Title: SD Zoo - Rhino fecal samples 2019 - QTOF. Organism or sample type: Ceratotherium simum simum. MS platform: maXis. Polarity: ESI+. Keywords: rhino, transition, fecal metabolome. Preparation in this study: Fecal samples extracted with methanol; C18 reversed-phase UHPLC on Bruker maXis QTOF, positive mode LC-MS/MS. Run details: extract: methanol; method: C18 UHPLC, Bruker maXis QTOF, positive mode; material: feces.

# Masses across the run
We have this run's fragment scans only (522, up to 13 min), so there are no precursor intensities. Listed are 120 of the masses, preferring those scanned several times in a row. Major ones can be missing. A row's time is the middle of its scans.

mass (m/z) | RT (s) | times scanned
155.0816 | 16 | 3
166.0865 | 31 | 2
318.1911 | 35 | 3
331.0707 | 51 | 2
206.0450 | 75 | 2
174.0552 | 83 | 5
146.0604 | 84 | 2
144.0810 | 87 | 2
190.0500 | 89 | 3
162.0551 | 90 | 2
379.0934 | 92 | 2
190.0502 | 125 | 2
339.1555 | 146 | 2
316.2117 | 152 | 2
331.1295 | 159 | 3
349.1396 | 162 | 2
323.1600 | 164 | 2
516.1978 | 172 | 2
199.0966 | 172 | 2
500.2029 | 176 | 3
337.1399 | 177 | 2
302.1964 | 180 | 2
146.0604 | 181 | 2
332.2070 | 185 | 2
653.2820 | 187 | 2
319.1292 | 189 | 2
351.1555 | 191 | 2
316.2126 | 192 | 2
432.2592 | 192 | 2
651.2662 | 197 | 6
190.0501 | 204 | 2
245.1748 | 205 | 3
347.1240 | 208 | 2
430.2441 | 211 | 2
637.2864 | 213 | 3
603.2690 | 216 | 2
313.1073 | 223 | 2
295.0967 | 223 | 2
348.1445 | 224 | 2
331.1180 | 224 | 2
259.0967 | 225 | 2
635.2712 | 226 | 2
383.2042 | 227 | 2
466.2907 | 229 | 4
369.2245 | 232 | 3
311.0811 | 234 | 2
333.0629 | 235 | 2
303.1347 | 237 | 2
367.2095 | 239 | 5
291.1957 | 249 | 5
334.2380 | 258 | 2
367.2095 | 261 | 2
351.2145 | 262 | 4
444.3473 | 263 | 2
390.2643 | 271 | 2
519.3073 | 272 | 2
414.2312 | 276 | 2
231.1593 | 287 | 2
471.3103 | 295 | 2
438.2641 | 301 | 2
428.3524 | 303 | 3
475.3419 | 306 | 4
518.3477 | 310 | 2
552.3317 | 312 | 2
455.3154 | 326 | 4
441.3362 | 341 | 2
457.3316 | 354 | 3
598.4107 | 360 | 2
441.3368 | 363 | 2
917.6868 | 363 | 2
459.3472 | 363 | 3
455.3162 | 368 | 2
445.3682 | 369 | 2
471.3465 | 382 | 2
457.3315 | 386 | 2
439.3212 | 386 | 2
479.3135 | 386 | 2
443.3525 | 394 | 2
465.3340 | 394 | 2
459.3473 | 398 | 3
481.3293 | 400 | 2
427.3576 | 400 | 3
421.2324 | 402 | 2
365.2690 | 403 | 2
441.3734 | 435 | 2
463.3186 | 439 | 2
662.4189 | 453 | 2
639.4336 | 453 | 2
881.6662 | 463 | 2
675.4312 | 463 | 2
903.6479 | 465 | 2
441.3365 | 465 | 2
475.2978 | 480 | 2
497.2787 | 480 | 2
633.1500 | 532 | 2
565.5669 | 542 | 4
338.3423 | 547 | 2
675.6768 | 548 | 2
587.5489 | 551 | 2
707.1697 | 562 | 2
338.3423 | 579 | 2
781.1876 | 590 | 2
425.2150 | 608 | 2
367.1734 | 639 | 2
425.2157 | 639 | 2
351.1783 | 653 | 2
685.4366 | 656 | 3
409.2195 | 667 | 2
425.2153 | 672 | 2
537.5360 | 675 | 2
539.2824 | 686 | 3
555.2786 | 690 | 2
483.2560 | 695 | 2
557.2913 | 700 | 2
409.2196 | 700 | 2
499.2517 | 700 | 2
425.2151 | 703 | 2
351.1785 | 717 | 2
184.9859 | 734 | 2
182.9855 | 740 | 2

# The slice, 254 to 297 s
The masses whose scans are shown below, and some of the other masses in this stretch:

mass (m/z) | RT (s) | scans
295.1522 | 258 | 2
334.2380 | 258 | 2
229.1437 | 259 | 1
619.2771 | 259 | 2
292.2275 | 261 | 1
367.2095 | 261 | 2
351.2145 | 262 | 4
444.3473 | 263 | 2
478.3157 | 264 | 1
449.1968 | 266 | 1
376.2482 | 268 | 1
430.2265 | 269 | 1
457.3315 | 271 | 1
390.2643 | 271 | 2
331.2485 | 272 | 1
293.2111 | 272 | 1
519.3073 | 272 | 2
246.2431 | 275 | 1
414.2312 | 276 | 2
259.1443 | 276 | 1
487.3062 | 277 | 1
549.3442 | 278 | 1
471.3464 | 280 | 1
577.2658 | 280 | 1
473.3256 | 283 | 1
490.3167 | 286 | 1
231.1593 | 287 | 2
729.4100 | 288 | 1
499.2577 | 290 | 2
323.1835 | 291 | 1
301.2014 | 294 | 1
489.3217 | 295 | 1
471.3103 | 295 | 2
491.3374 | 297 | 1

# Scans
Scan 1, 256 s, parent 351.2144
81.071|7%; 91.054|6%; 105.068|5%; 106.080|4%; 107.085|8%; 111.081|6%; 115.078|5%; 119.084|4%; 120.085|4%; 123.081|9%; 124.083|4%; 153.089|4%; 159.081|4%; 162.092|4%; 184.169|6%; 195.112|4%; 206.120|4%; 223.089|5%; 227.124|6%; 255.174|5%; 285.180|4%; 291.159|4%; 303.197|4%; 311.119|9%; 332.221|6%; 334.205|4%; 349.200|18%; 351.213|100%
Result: Low-mass fragments fit 123.081 C8H11O+, 91.054 C7H7+. Possible markers: 91.054 (benzyl or tropylium). No confident formula. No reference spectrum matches.

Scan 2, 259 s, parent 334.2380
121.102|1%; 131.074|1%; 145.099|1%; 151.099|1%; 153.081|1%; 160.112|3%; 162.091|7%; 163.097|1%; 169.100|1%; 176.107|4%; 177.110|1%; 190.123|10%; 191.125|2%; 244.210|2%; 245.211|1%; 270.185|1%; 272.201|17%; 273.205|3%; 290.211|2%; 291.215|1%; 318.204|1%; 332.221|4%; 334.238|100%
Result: Likely formula C20H31NO3 ([M+H]+, ion C20H32NO3+).
Peak assignments:
- 121.102 C9H13+
- 160.112 C11H14N+
- 162.091 C10H12NO+
- 176.107 C11H14NO+
- 190.123 C12H16NO+
- 270.185 C18H24NO+
- 272.201 C18H26NO+ (C2H6O2 lost)
- 334.238 C20H32NO3+ (precursor)

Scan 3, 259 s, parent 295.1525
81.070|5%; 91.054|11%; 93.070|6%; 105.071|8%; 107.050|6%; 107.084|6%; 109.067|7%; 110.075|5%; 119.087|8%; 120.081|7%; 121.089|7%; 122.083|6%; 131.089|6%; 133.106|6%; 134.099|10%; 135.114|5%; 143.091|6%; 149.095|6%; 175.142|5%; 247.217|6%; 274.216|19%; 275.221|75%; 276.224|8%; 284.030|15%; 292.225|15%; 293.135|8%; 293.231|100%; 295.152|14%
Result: Low-mass fragments fit 120.081 C8H10N+, 93.070 C7H9+, 81.070 C6H9+. No confident formula. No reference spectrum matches.

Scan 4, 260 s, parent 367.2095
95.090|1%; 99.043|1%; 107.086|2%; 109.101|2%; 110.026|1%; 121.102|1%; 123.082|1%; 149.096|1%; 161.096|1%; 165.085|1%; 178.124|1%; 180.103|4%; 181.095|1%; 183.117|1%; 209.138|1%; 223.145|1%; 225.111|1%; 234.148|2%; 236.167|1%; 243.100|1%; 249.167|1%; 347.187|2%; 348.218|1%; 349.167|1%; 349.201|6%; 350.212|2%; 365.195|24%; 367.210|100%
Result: Ion formula probably C18H32NaO6+.

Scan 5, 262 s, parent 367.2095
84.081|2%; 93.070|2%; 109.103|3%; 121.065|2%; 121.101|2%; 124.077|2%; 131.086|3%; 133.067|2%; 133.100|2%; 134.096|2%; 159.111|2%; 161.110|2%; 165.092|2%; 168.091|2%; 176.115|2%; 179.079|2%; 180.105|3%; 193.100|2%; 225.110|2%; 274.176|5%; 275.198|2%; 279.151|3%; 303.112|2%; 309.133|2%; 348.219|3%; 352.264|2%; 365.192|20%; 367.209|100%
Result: Ion formula probably C18H32NaO6+. A better scan would help confirm this.

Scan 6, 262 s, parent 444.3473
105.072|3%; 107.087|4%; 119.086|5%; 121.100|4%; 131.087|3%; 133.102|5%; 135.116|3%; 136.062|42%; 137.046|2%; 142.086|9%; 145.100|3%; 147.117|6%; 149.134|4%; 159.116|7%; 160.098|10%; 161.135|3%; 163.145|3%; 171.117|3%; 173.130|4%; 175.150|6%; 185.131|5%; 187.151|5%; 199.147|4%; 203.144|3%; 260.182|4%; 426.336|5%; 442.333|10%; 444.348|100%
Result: Ion formula probably C28H46NO3+.

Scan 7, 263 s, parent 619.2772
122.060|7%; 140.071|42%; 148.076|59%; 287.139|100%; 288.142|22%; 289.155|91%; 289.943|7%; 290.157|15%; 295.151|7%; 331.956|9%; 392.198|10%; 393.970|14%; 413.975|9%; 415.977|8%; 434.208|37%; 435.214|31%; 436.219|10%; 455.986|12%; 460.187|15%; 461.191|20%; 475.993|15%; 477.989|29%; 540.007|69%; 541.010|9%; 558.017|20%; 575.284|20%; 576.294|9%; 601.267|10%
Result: Likely formula C33H38N4O8 ([M+H]+, ion C33H39N4O8+). Class: Tetrapyrroles and derivatives.
Chance of each structure for C33H38N4O8 [M+H]+:
- C=CC1=C(C)C(Cc2[nH]c(C3c4[nH]c(CC5NC(=O)C(C)=C5CCO)c(C)c4C(=O)C3C(=O)O)c(CCC(=O)O)c2C)NC1=O (in silico): 0.20
- other: 0.80
Peak assignments:
- 122.060 C7H8NO+
- 140.071 C7H10NO2+
- 148.076 C9H10NO+
- 287.139 C16H19N2O3+
- 289.155 C16H21N2O3+
- 295.151 C11H23N2O7+
- 392.198 C23H26N3O3+
- 434.208 C25H28N3O4+
- 435.214 C22H31N2O7+
- 460.187 C26H26N3O5+
- 601.267 C33H37N4O7+ (H2O lost)

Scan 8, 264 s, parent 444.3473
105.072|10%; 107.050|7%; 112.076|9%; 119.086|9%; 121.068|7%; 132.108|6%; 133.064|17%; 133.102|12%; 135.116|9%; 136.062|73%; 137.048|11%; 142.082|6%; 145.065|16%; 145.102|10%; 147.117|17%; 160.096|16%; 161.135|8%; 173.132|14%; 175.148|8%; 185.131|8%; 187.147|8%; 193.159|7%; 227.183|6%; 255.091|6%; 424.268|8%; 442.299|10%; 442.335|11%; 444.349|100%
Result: Ion formula probably C28H46NO3+.

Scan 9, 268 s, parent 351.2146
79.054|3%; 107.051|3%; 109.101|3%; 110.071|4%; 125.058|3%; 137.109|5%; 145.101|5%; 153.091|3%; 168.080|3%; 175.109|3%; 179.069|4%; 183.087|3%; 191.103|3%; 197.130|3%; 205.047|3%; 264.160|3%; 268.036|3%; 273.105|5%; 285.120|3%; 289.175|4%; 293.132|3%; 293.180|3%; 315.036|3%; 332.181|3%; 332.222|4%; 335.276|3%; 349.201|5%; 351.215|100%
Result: Ion formula probably C18H32NaO5+. The call may need more than this one scan.

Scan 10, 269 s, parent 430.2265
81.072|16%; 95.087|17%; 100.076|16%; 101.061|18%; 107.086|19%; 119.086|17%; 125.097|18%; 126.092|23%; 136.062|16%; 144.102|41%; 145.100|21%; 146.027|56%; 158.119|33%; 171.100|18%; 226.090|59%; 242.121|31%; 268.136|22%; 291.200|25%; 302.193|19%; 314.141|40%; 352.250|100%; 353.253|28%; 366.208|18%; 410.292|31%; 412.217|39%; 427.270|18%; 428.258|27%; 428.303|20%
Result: Ion formula probably C21H36NO6S+.
Peak assignments:
- 95.087 C7H11+
- 100.076 C5H10NO+
- 107.086 C8H11+
- 119.086 C9H11+
- 125.097 C8H13O+
- 126.092 C7H12NO+
- 136.062 C4H10NO4+
- 144.102 C7H14NO2+
- 146.027 C5H8NO2S+
- 226.090 C11H16NO2S+
- 242.121 C12H20NO2S+
- 268.136 C14H22NO2S+
- 291.200 C15H31O3S+
- 352.250 C20H34NO4+ (CH2O2S lost)
- 412.217 C21H34NO5S+ (H2O lost)

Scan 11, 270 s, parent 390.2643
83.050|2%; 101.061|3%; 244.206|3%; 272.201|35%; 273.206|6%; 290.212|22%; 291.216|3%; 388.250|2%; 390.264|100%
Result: Likely formula C23H35NO4 ([M+H]+, ion C23H36NO4+).
Peak assignments:
- 83.050 C5H7O+
- 101.061 C5H9O2+
- 272.201 C18H26NO+
- 290.212 C18H28NO2+
- 390.264 C23H36NO4+ (precursor)

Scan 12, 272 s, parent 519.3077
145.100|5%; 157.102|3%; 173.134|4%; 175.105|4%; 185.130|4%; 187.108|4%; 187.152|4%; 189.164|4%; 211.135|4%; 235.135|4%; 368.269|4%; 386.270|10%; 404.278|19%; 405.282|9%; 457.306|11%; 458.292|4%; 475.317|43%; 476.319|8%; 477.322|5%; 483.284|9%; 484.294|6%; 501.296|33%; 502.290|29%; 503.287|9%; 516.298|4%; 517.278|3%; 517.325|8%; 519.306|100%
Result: Losses from the precursor: H2O to 501.296. Low-mass fragments fit 157.102 C12H13+. No confident formula. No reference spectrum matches.

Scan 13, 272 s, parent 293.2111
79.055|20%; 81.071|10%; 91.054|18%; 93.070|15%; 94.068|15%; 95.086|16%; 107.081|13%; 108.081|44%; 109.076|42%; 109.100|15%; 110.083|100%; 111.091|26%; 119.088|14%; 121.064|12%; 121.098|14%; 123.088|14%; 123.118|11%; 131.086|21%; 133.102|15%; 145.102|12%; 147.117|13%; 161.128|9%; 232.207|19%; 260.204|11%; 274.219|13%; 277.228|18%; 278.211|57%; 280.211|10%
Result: Ion formula probably C18H29O3+. Another ion of the same compound would help confirm this. Some main peaks are unassigned, so the spectrum may be mixed.

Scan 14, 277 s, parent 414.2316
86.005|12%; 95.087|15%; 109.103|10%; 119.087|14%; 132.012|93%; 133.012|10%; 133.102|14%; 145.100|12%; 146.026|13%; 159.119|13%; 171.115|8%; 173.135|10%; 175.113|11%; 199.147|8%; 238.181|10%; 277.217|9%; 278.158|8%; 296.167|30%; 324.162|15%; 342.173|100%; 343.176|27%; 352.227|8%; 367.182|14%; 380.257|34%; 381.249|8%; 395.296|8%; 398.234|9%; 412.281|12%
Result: Ion formula probably C21H36NO5S+. A better scan would help confirm this.

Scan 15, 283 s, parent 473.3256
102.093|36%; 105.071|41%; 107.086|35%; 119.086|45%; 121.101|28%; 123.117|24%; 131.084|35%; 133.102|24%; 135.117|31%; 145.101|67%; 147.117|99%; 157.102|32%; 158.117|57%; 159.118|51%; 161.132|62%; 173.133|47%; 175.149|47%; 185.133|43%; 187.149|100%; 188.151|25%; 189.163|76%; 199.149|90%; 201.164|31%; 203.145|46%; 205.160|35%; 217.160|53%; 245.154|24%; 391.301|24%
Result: Likely formula C29H44O5 ([M+H]+, ion C29H45O5+).
Peak assignments:
- 105.071 C8H9+
- 107.086 C8H11+
- 119.086 C9H11+
- 121.101 C9H13+
- 123.117 C9H15+
- 133.102 C10H13+
- 135.117 C10H15+
- 145.101 C11H13+
- 147.117 C11H15+
- 157.102 C12H13+
- 159.118 C12H15+
- 161.132 C12H17+
- 173.133 C13H17+
- 175.149 C13H19+
- 185.133 C14H17+
- 187.149 C14H19+
- 199.149 C15H19+
- 201.164 C15H21+
- 217.160 C15H21O+
- 245.154 C16H21O2+
- 391.301 C28H39O+

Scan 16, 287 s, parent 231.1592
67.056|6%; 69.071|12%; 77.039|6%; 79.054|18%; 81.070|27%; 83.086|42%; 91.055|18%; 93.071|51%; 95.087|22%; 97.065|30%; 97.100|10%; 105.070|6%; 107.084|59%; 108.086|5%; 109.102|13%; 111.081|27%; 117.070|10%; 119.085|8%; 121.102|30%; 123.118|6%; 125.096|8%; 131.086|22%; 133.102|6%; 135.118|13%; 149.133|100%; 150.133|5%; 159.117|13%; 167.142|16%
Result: Likely formula C12H22O4 ([M+H]+, ion C12H23O4+). Class: Fatty Acyls.
Peak assignments:
- 77.039 C6H5+
- 79.054 C6H7+
- 81.070 C6H9+
- 83.086 C6H11+
- 91.055 C7H7+
- 93.071 C7H9+
- 95.087 C7H11+
- 97.065 C6H9O+
- 105.070 C8H9+
- 109.102 C8H13+
- 111.081 C7H11O+
- 117.070 C9H9+
- 119.085 C9H11+
- 121.102 C9H13+
- 125.096 C8H13O+
- 131.086 C10H11+
- 133.102 C10H13+
- 135.118 C10H15+
- 149.133 C11H17+
- 159.117 C12H15+

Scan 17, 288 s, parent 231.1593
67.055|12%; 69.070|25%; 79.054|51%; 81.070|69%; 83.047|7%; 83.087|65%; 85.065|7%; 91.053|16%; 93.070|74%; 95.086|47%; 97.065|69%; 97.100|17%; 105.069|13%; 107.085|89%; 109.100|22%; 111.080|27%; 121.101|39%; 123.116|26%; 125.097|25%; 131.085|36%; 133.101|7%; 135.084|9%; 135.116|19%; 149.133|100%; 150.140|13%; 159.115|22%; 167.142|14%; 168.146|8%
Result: Likely formula C12H22O4 ([M+H]+, ion C12H23O4+).
Peak assignments:
- 67.055 C5H7+
- 69.070 C5H9+
- 79.054 C6H7+
- 81.070 C6H9+
- 85.065 C5H9O+
- 93.070 C7H9+
- 95.086 C7H11+
- 97.065 C6H9O+
- 105.069 C8H9+
- 107.085 C8H11+
- 111.080 C7H11O+
- 121.101 C9H13+
- 123.116 C9H15+
- 125.097 C8H13O+
- 131.085 C10H11+
- 133.101 C10H13+
- 135.116 C10H15+
- 149.133 C11H17+

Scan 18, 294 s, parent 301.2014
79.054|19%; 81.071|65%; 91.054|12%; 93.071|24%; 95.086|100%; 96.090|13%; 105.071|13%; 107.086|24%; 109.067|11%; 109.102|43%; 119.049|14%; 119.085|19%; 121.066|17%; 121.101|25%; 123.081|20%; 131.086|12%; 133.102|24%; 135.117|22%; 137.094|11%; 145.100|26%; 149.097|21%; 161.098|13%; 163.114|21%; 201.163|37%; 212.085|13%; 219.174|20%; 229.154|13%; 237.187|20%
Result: Likely formula C16H28O5 ([M+H]+, ion C16H29O5+).
Peak assignments:
- 79.054 C6H7+
- 81.071 C6H9+
- 91.054 C7H7+
- 93.071 C7H9+
- 95.086 C7H11+
- 105.071 C8H9+
- 107.086 C8H11+
- 109.102 C8H13+
- 119.049 C8H7O+
- 119.085 C9H11+
- 121.066 C8H9O+
- 121.101 C9H13+
- 123.081 C8H11O+
- 131.086 C10H11+
- 133.102 C10H13+
- 135.117 C10H15+
- 149.097 C10H13O+
- 201.163 C15H21+

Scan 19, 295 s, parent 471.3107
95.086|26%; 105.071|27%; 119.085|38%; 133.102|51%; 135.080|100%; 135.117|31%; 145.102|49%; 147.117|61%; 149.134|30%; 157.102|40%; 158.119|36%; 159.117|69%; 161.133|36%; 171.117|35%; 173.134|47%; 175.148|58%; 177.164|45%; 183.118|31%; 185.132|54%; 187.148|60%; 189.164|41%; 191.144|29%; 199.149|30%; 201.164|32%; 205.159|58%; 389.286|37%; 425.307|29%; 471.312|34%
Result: Ion formula probably C29H43O5+. A better scan would help confirm this.
Peak assignments:
- 95.086 C7H11+
- 105.071 C8H9+
- 119.085 C9H11+
- 133.102 C10H13+
- 135.080 C9H11O+
- 135.117 C10H15+
- 145.102 C11H13+
- 147.117 C11H15+
- 157.102 C12H13+
- 159.117 C12H15+
- 161.133 C12H17+
- 171.117 C13H15+
- 173.134 C13H17+
- 175.148 C13H19+
- 177.164 C13H21+
- 183.118 C14H15+
- 185.132 C14H17+
- 187.148 C14H19+
- 189.164 C14H21+
- 191.144 C13H19O+
- 199.149 C15H19+
- 201.164 C15H21+
- 205.159 C14H21O+
- 389.286 C28H37O+
- 425.307 C28H41O3+ (CH2O2 lost)
- 471.312 C29H43O5+ (precursor)

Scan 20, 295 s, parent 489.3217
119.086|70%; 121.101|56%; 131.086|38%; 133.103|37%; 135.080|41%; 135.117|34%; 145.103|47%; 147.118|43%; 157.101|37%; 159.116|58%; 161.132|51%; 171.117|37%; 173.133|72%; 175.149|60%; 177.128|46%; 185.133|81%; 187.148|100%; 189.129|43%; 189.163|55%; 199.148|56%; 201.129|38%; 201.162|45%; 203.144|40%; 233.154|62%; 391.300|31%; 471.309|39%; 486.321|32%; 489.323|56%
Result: Likely formula C29H44O6 ([M+H]+, ion C29H45O6+).
Chance of each structure for C29H44O6 [M+H]+:
- CC1(C)CCC2(C(=O)O)CCC3=C(CCC4C3(C)CCC3C4(C)CC(O)C(O)C3(C)C(=O)O)C2C1: 0.29
- other: 0.71
Peak assignments:
- 119.086 C9H11+
- 121.101 C9H13+
- 131.086 C10H11+
- 135.117 C10H15+
- 147.118 C11H15+
- 157.101 C12H13+
- 161.132 C12H17+
- 171.117 C13H15+
- 173.133 C13H17+
- 175.149 C13H19+
- 177.128 C12H17O+
- 185.133 C14H17+
- 187.148 C14H19+
- 189.163 C14H21+
- 199.148 C15H19+
- 201.129 C14H17O+
- 203.144 C14H19O+
- 233.154 C15H21O2+
- 391.300 C28H39O+
- 489.323 C29H45O6+ (precursor)

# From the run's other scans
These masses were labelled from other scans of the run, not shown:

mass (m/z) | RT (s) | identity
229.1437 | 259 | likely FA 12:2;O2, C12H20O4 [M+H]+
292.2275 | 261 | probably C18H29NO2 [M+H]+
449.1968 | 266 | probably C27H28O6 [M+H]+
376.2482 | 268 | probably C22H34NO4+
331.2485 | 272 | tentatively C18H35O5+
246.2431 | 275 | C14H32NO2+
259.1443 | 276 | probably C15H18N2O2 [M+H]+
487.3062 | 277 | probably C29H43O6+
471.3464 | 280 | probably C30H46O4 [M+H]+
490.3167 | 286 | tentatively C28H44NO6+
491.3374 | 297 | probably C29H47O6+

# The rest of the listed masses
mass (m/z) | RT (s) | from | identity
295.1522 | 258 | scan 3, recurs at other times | no label (perhaps background, or a peak's tail)
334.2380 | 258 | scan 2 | probably C20H31NO3 [M+H]+
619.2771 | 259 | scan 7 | probably C33H38N4O8 [M+H]+
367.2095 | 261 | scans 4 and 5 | tentatively C18H32NaO6+
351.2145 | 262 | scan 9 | tentatively C18H32NaO5+
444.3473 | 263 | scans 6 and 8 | tentatively C28H46NO3+
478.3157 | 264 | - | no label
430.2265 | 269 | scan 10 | tentatively C21H36NO6S+
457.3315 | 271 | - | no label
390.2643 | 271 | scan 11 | probably C23H35NO4 [M+H]+
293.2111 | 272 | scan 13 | tentatively C18H29O3+ (the spectrum may be mixed)
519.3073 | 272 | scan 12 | no label
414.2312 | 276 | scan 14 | tentatively C21H36NO5S+
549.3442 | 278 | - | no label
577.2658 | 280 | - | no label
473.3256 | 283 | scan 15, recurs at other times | probably C29H44O5 [M+H]+ (perhaps background, or a peak's tail)
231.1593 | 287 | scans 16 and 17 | probably C12H22O4 [M+H]+
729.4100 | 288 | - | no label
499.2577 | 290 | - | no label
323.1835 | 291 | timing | probably [M+Na]+ of the molecule that gives 301.2014 (C16H28O5)
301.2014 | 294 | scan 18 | probably C16H28O5 [M+H]+
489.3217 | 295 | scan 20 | probably C29H44O6 [M+H]+
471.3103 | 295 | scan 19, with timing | probably [M+H-H2O]+ of the molecule that gives 489.3217 (C29H44O6)

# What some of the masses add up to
- At 294 s, 2 masses probably come from one molecule, C16H28O5: 301.2014 [M+H]+ and 323.1835 [M+Na]+.
- At 295 s, 2 masses probably come from one molecule, C29H44O6: 489.3217 [M+H]+ and 471.3103 [M+H-H2O]+.